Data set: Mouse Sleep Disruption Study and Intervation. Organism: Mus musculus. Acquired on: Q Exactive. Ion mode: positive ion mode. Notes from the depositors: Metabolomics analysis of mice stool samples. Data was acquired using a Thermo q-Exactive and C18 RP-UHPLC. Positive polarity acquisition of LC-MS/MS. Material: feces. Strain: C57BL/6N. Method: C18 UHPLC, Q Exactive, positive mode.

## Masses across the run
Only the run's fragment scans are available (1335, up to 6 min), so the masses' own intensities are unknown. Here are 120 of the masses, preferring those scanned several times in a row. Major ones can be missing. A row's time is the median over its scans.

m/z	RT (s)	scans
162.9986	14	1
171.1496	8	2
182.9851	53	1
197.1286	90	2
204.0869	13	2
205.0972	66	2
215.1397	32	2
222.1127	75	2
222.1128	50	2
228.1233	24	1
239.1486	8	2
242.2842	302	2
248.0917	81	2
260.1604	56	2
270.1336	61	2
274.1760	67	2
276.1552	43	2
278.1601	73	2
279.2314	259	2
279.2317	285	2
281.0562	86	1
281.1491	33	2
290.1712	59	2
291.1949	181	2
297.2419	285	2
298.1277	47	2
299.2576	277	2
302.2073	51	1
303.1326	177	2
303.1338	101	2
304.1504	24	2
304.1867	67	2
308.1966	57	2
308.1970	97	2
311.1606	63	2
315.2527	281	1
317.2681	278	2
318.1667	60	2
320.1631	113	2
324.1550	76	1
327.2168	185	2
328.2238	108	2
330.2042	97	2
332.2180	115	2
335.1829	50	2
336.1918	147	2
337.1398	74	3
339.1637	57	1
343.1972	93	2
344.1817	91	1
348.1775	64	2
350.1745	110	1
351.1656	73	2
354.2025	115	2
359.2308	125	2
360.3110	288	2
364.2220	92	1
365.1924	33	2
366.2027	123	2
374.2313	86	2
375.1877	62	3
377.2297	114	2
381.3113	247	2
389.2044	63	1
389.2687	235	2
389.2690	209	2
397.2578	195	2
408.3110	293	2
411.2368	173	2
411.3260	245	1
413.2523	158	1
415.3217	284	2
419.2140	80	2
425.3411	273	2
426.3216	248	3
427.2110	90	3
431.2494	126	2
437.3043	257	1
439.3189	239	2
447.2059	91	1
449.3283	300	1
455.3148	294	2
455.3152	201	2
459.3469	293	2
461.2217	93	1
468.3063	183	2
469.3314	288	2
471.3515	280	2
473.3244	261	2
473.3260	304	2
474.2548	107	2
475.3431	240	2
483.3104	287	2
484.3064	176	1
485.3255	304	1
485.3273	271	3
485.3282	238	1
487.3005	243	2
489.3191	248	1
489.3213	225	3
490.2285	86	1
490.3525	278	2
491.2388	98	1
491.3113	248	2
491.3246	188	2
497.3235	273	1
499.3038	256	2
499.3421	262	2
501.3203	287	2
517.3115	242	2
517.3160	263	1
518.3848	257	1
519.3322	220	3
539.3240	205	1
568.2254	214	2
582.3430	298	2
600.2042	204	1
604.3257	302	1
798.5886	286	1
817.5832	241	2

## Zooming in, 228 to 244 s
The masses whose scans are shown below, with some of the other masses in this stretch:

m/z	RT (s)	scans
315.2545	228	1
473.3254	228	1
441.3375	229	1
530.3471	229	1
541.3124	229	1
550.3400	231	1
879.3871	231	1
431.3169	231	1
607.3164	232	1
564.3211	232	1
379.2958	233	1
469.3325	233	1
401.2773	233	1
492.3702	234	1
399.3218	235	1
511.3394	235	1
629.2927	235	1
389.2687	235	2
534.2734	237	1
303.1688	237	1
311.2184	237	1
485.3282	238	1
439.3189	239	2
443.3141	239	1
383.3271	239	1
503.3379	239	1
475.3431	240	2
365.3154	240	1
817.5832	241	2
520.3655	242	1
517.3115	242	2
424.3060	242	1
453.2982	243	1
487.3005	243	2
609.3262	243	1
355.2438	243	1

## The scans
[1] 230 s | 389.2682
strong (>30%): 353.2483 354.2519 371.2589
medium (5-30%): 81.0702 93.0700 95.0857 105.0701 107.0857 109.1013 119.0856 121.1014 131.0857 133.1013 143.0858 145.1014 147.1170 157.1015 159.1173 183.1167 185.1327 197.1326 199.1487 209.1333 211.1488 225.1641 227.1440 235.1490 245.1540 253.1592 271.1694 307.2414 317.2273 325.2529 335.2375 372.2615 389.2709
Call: Ion C24H37O4+, likely [M+H-2H2O]+ of C24H40O6; structure open. Likely class: Steroids and steroid derivatives.
Chance of each structure:
  3beta,7alpha,12alpha-Trihydroxychol-5-en-24-oic Acid, CC(CCC(=O)O)C1CCC2C3C(O)C=C4CC(O)CCC4(C)C3CC(O)C12C as [M+H-H2O]+ 0.11
  CC(CCC(=O)O)C1CCC2C3C(O)C(O)C4CC(O)CCC4(C)C3CC(O)C12C as [M+H-2H2O]+ 0.05
  CC(CCC(=O)O)C1CCC2C3C(=O)C(O)C4CC(O)CCC4(C)C3CCC12C as [M+H-H2O]+ 0.04
  not listed 0.80
Peak formulas, by exact mass:
  81.0702 C6H9+
  93.0700 C7H9+
  95.0857 C7H11+
  105.0701 C8H9+
  107.0857 C8H11+
  109.1013 C8H13+
  119.0856 C9H11+
  121.1014 C9H13+
  131.0857 C10H11+
  133.1013 C10H13+
  143.0858 C11H11+
  145.1014 C11H13+
  147.1170 C11H15+
  157.1015 C12H13+
  159.1173 C12H15+
  183.1167 C14H15+
  185.1327 C14H17+
  197.1326 C15H17+ loss of C9H20O4
  199.1487 C15H19+ loss of C9H18O4
  209.1333 C16H17+
  211.1488 C16H19+ loss of C8H18O4
  225.1641 C17H21+ loss of C7H16O4
  227.1440 C16H19O+ loss of C8H18O3
  245.1540 C16H21O2+ loss of C8H16O2
  271.1694 C18H23O2+ loss of C6H14O2
  307.2414 C23H31+
  317.2273 C24H29+
  325.2529 C23H33O+ loss of CH2O2 + H2O
  335.2375 C24H31O+ loss of 3 H2O
  353.2483 C24H33O2+ loss of 2 H2O
  371.2589 C24H35O3+ loss of H2O
  389.2709 C24H37O4+ (precursor)

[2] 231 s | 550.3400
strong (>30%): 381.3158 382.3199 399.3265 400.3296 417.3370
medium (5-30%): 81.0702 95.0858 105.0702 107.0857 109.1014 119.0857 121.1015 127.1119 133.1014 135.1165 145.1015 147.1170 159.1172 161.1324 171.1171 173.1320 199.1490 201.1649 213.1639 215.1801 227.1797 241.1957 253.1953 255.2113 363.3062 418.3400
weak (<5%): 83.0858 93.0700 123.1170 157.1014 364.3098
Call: Composition C27H52NO8S+; not identified further.

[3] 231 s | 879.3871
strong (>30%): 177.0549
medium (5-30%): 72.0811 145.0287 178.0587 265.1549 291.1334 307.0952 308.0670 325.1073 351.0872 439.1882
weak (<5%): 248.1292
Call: Tentative composition C48H55N4O12+.
Peak formulas, by exact mass:
  72.0811 C4H10N+
  145.0287 C9H5O2+
  177.0549 C10H9O3+
  248.1292 C14H18NO3+
  265.1549 C14H21N2O3+
  291.1334 C15H19N2O4+
  308.0670 C16H10N3O4+

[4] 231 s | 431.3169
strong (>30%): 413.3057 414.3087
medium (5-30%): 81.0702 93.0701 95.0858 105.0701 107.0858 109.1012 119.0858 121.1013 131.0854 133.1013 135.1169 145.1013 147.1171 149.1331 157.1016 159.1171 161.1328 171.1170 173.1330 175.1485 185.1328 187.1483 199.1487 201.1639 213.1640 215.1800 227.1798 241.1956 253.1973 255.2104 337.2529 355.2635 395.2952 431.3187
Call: CC(CCCC(CO)C(=O)O)C1CCC2C3C(O)CC4CC(O)CCC4(C)C3CC(O)C12C or a close isomer (C27H46O6, [M+H-2H2O]+). Likely class: Steroids and steroid derivatives.
Chance of each structure for C27H46O6 [M+H-2H2O]+:
  CC(CCCC(CO)C(=O)O)C1CCC2C3C(O)CC4CC(O)CCC4(C)C3CC(O)C12C 0.32
  CC(CCC(O)C(C)C(=O)O)C1CCC2C3C(O)CC4CC(O)CCC4(C)C3CC(O)C12C 0.07
  CC(CC(O)CC(C)C1CCC2C3C(O)CC4CC(O)CCC4(C)C3CC(O)C12C)C(=O)O 0.04
  not listed 0.57
Peak formulas, by exact mass:
  81.0702 C6H9+
  93.0701 C7H9+
  95.0858 C7H11+
  105.0701 C8H9+
  107.0858 C8H11+
  109.1012 C8H13+
  119.0858 C9H11+
  121.1013 C9H13+
  131.0854 C10H11+
  133.1013 C10H13+
  135.1169 C10H15+
  145.1013 C11H13+
  147.1171 C11H15+
  149.1331 C11H17+
  157.1016 C12H13+
  159.1171 C12H15+
  161.1328 C12H17+
  171.1170 C13H15+
  173.1330 C13H17+
  175.1485 C13H19+
  185.1328 C14H17+
  187.1483 C14H19+
  199.1487 C15H19+
  201.1639 C15H21+
  213.1640 C16H21+
  215.1800 C16H23+
  227.1798 C17H23+
  241.1956 C18H25+ loss of C9H18O4
  255.2104 C19H27+ loss of C8H16O4
  337.2529 C24H33O+
  355.2635 C24H35O2+ loss of C3H8O2
  395.2952 C27H39O2+ loss of 2 H2O
  413.3057 C27H41O3+ loss of H2O
  431.3187 C27H43O4+ (precursor)

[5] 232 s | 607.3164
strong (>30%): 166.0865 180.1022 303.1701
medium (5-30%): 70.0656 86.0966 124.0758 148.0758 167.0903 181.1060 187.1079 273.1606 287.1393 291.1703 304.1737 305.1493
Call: Composition C33H43N4O7+; not identified further. Likely class: Tetrapyrroles and derivatives.
Peak formulas, by exact mass:
  70.0656 C4H8N+
  86.0966 C5H12N+
  124.0758 C7H10NO+
  148.0758 C9H10NO+
  166.0865 C9H12NO2+
  180.1022 C10H14NO2+
  187.1079 C8H15N2O3+
  273.1606 C16H21N2O2+
  287.1393 C16H19N2O3+
  291.1703 C16H23N2O3+
  303.1701 C17H23N2O3+
  305.1493 C16H21N2O4+

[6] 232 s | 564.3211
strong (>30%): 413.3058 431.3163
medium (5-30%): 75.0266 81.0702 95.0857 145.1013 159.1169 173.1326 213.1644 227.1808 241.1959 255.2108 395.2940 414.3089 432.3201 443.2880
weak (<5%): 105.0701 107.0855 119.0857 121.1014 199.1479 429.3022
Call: Ion C27H50NO9S+, likely [M+NH4]+ of C27H46O9S; structure open.

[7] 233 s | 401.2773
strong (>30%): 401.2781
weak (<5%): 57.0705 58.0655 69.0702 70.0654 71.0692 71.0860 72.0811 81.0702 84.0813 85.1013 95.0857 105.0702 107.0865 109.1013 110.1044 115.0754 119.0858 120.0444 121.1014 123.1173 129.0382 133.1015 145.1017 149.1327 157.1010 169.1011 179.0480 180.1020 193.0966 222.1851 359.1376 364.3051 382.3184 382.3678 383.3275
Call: Tentative composition C22H38N2NaO3+. This ion alone may not settle the call.
Peak formulas, by exact mass:
  57.0705 C4H9+
  58.0655 C3H8N+
  69.0702 C5H9+
  70.0654 C4H8N+
  71.0860 C5H11+
  72.0811 C4H10N+
  81.0702 C6H9+
  84.0813 C5H10N+
  85.1013 C6H13+
  95.0857 C7H11+
  105.0702 C8H9+
  107.0865 C8H11+
  109.1013 C8H13+
  115.0754 C6H11O2+
  119.0858 C9H11+
  120.0444 C7H6NO+
  121.1014 C9H13+
  123.1173 C9H15+
  133.1015 C10H13+
  145.1017 C11H13+
  149.1327 C11H17+
  157.1010 C12H13+
  169.1011 C13H13+
  180.1020 C10H14NO2+
  193.0966 C10H13N2O2+
  222.1851 C14H24NO+ loss of C8H14NNaO2
  401.2781 C22H38N2NaO3+ (precursor)

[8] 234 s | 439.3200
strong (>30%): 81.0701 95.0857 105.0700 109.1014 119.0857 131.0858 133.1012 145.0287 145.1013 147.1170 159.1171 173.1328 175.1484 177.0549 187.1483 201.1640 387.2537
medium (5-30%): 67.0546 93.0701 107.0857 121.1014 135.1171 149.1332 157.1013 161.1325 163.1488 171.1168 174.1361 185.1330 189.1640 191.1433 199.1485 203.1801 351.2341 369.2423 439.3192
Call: Tentative composition C29H43O3+.
Peak formulas, by exact mass:
  67.0546 C5H7+
  81.0701 C6H9+
  93.0701 C7H9+
  95.0857 C7H11+
  105.0700 C8H9+
  107.0857 C8H11+
  109.1014 C8H13+
  119.0857 C9H11+
  121.1014 C9H13+
  131.0858 C10H11+
  133.1012 C10H13+
  135.1171 C10H15+
  145.0287 C9H5O2+
  145.1013 C11H13+
  147.1170 C11H15+
  149.1332 C11H17+
  157.1013 C12H13+
  159.1171 C12H15+
  161.1325 C12H17+
  163.1488 C12H19+
  171.1168 C13H15+
  173.1328 C13H17+
  175.1484 C13H19+
  177.0549 C10H9O3+
  185.1330 C14H17+
  187.1483 C14H19+
  189.1640 C14H21+
  191.1433 C13H19O+
  199.1485 C15H19+
  201.1640 C15H21+
  203.1801 C15H23+
  351.2341 C24H31O2+ loss of C5H12O
  369.2423 C24H33O3+ loss of C5H10
  439.3192 C29H43O3+ (precursor)

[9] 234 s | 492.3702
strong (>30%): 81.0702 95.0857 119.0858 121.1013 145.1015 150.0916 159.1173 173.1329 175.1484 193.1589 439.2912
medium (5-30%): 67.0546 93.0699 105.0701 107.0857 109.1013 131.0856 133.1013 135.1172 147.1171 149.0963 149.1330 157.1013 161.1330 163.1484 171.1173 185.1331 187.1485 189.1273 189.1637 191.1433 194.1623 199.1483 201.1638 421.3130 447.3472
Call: Ranked ion formulas (unconfirmed): C29H50NO5+ 0.35. Neutral losses: CH3NO to 447.3472. Small ions: 173.1329 C13H17+, 171.1173 C13H15+, 163.1484 C12H19+, 161.1330 C12H17+, 159.1173 C12H15+, 157.1013 C12H13+, 149.1330 C11H17+, 147.1171 C11H15+, 145.1015 C11H13+, 135.1172 C10H15+, 133.1013 C10H13+, 131.0856 C10H11+, 121.1013 C9H13+, 119.0858 C9H11+, 109.1013 C8H13+, 107.0857 C8H11+, 105.0701 C8H9+, 95.0857 C7H11+, 93.0699 C7H9+, 81.0702 C6H9+, 67.0546 C5H7+.

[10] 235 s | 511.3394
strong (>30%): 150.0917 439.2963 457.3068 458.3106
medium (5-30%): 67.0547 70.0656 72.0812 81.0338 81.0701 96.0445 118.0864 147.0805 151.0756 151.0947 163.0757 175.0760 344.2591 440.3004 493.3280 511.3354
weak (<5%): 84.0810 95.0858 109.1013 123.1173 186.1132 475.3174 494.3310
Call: Ion C27H47N2O7+, likely [M+H]+ of C27H46N2O7; structure open. A better scan would help confirm this.
Peak formulas, by exact mass:
  67.0547 C5H7+
  70.0656 C4H8N+
  72.0812 C4H10N+
  81.0338 C5H5O+
  81.0701 C6H9+
  84.0810 C5H10N+
  95.0858 C7H11+
  96.0445 C5H6NO+
  109.1013 C8H13+
  118.0864 C5H12NO2+
  123.1173 C9H15+
  147.0805 C10H11O+
  150.0917 C9H12NO+
  151.0756 C9H11O2+
  163.0757 C10H11O2+
  175.0760 C11H11O2+
  186.1132 C9H16NO3+
  344.2591 C22H34NO2+ loss of C5H13NO5
  439.2963 C27H39N2O3+
  457.3068 C27H41N2O4+ loss of 3 H2O
  475.3174 C27H43N2O5+ loss of 2 H2O
  493.3280 C27H45N2O6+ loss of H2O
  511.3354 C27H47N2O7+ (precursor)

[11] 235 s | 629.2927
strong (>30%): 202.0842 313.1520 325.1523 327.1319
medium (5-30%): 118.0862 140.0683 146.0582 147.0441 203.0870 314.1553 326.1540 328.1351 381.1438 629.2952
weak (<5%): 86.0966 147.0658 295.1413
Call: Tentative composition C33H42N4NaO7+. This ion alone may not settle the call.
Peak formulas, by exact mass:
  86.0966 C5H12N+
  118.0862 C5H12NO2+
  140.0683 C5H11NNaO2+
  146.0582 C7H9NNaO+
  147.0441 C9H7O2+
  202.0842 C10H13NNaO2+
  629.2952 C33H42N4NaO7+ (precursor)

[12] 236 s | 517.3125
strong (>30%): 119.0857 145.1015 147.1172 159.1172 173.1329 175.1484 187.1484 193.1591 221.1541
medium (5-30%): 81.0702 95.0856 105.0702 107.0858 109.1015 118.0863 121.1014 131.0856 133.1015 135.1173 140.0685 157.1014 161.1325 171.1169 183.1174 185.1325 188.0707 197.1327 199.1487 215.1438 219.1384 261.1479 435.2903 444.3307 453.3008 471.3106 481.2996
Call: Tentative composition C30H45O7+. A better scan would help confirm this.
Peak formulas, by exact mass:
  81.0702 C6H9+
  95.0856 C7H11+
  105.0702 C8H9+
  107.0858 C8H11+
  109.1015 C8H13+
  119.0857 C9H11+
  121.1014 C9H13+
  131.0856 C10H11+
  133.1015 C10H13+
  135.1173 C10H15+
  145.1015 C11H13+
  147.1172 C11H15+
  157.1014 C12H13+
  159.1172 C12H15+
  161.1325 C12H17+
  171.1169 C13H15+
  173.1329 C13H17+
  175.1484 C13H19+
  183.1174 C14H15+
  185.1325 C14H17+
  187.1484 C14H19+
  193.1591 C13H21O+
  197.1327 C15H17+
  199.1487 C15H19+
  215.1438 C15H19O+
  219.1384 C14H19O2+
  221.1541 C14H21O2+
  261.1479 C16H21O3+
  435.2903 C29H39O3+
  453.3008 C29H41O4+ loss of CH2O2 + H2O
  471.3106 C29H43O5+ loss of CH2O2

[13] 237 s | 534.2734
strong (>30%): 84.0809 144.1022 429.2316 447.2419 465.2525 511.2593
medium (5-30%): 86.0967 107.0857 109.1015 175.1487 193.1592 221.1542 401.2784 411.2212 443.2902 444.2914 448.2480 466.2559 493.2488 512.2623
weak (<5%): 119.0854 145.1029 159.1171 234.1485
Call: Ranked ion formulas (unconfirmed): C25H44NO9S+ 0.09. Small ions: 109.1015 C8H13+, 107.0857 C8H11+, 86.0967 C5H12N+, 84.0809 C5H10N+. Possible markers: 86.0967 (leucine or isoleucine immonium), 84.0809 (lysine or pipecolate immonium).

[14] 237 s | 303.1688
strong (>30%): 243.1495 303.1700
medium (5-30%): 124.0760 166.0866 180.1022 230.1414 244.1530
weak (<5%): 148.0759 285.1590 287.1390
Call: Tentatively CCC1=C(C)C(=O)NC1=Cc1[nH]c(C)c(CCC(=O)O)c1C or a related isomer (C17H22N2O3, [M+H]+). Likely class: Tetrapyrroles and derivatives.
Chance of each structure for C17H22N2O3 [M+H]+:
  CCC1=C(C)C(=O)NC1=Cc1[nH]c(C)c(CCC(=O)O)c1C 0.29
  CCC1=C(CC)C(=Cc2[nH]cc(CCC(=O)O)c2C)NC1=O 0.05
  CCC1=C(C)C(=O)NC1=Cc1cc(C)c(CCCC(=O)O)[nH]1 0.04
  not listed 0.62
Peak formulas, by exact mass:
  124.0760 C7H10NO+ loss of C10H13NO2
  148.0759 C9H10NO+ loss of C8H13NO2
  166.0866 C9H12NO2+ loss of C8H11NO
  180.1022 C10H14NO2+ loss of C7H9NO
  243.1495 C15H19N2O+ loss of C2H4O2
  285.1590 C17H21N2O2+ loss of H2O
  287.1390 C16H19N2O3+ loss of CH4
  303.1700 C17H23N2O3+ (precursor)

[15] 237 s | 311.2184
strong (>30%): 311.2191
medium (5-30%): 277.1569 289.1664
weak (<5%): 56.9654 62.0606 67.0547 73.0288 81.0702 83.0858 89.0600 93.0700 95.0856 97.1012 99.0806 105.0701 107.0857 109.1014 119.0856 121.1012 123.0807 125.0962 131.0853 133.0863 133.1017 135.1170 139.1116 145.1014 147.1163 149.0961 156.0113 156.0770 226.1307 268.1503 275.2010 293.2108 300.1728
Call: Ion C16H32NaO4+, likely [M+Na]+ of C16H32O4; structure open. Likely class: Fatty Acyls.
Peak formulas, by exact mass:
  67.0547 C5H7+
  73.0288 C3H5O2+
  81.0702 C6H9+
  83.0858 C6H11+
  93.0700 C7H9+
  95.0856 C7H11+
  97.1012 C7H13+
  99.0806 C6H11O+
  105.0701 C8H9+
  107.0857 C8H11+
  109.1014 C8H13+
  119.0856 C9H11+
  121.1012 C9H13+
  123.0807 C8H11O+
  125.0962 C8H13O+
  131.0853 C10H11+
  133.1017 C10H13+
  135.1170 C10H15+
  139.1116 C9H15O+
  145.1014 C11H13+
  147.1163 C11H15+
  149.0961 C10H13O+
  293.2108 C16H30NaO3+ loss of H2O
  311.2191 C16H32NaO4+ (precursor)

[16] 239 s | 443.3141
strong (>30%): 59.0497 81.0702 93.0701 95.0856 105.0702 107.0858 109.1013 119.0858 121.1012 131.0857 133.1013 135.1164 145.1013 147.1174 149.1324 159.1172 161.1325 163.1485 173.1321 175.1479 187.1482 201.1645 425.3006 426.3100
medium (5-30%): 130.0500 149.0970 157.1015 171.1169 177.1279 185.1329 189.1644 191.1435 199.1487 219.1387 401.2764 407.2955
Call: Ranked ion formulas (unconfirmed): C23H43N2O6+ 0.16. Neutral losses: 2 H2O to 407.2955. Small ions: 171.1169 C13H15+, 163.1485 C12H19+, 161.1325 C12H17+, 159.1172 C12H15+, 157.1015 C12H13+, 149.1324 C11H17+, 149.0970 C10H13O+, 147.1174 C11H15+, 145.1013 C11H13+, 135.1164 C10H15+, 133.1013 C10H13+, 131.0857 C10H11+, 130.0500 C5H8NO3+, 121.1012 C9H13+, 119.0858 C9H11+, 109.1013 C8H13+, 107.0858 C8H11+, 105.0702 C8H9+, 95.0856 C7H11+, 93.0701 C7H9+, 81.0702 C6H9+, 59.0497 C3H7O+.

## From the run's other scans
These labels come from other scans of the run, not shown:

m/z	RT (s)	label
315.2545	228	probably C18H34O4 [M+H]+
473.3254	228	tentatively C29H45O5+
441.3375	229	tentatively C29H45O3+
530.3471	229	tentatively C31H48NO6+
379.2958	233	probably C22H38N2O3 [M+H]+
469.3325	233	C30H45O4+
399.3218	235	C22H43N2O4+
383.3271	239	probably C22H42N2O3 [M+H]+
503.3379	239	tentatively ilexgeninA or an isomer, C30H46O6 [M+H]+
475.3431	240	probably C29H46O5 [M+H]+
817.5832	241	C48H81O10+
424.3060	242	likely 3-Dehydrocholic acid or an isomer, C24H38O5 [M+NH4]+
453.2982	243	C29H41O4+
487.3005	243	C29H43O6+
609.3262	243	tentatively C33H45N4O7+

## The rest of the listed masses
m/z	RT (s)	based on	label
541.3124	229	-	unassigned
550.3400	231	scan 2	probably C27H52NO8S+
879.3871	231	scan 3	tentatively C48H55N4O12+
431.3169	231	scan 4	CC(CCCC(CO)C(=O)O)C1CCC2C3C(O)CC4CC(O)CCC4(C)C3CC(O)C12C or an isomer, C27H46O6 [M+H-2H2O]+
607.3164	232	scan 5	C33H43N4O7+
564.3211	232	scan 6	probably C27H46O9S [M+NH4]+
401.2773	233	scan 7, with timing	probably [M+Na]+ of the molecule that gives 379.2958 (C22H38N2O3)
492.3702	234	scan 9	unassigned
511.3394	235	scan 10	probably C27H46N2O7 [M+H]+
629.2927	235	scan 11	tentatively C33H42N4NaO7+
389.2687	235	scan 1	probably C24H40O6 [M+H-2H2O]+
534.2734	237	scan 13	unassigned
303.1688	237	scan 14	tentatively CCC1=C(C)C(=O)NC1=Cc1[nH]c(C)c(CCC(=O)O)c1C or an isomer, C17H22N2O3 [M+H]+
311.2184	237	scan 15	probably C16H32O4 [M+Na]+
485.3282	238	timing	probably [M+H-H2O]+ of the molecule that gives 503.3379 (tentatively ilexgeninA or an isomer)
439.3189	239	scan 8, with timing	probably [M+H-2H2O]+ of the molecule that gives 475.3431 (C29H46O5)
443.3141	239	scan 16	unassigned
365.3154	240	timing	probably [M+H-H2O]+ of the molecule that gives 383.3271 (C22H42N2O3)
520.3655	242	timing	probably [M+NH4]+ of the molecule that gives 503.3379 (tentatively ilexgeninA or an isomer)
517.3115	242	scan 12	tentatively C30H45O7+
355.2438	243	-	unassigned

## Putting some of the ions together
- At 233 s, 2 masses probably come from one molecule, C22H38N2O3: 379.2958 [M+H]+ and 401.2773 [M+Na]+.
- At 239 s, 2 masses probably come from one molecule, C22H42N2O3: 383.3271 [M+H]+ and 365.3154 [M+H-H2O]+.
- At 239 s, 3 masses probably come from one molecule, tentatively ilexgeninA or an isomer (C30H46O6): 503.3379 [M+H]+, 520.3655 [M+NH4]+ and 485.3282 [M+H-H2O]+.
- At 240 s, 2 masses probably come from one molecule, C29H46O5: 475.3431 [M+H]+ and 439.3189 [M+H-2H2O]+.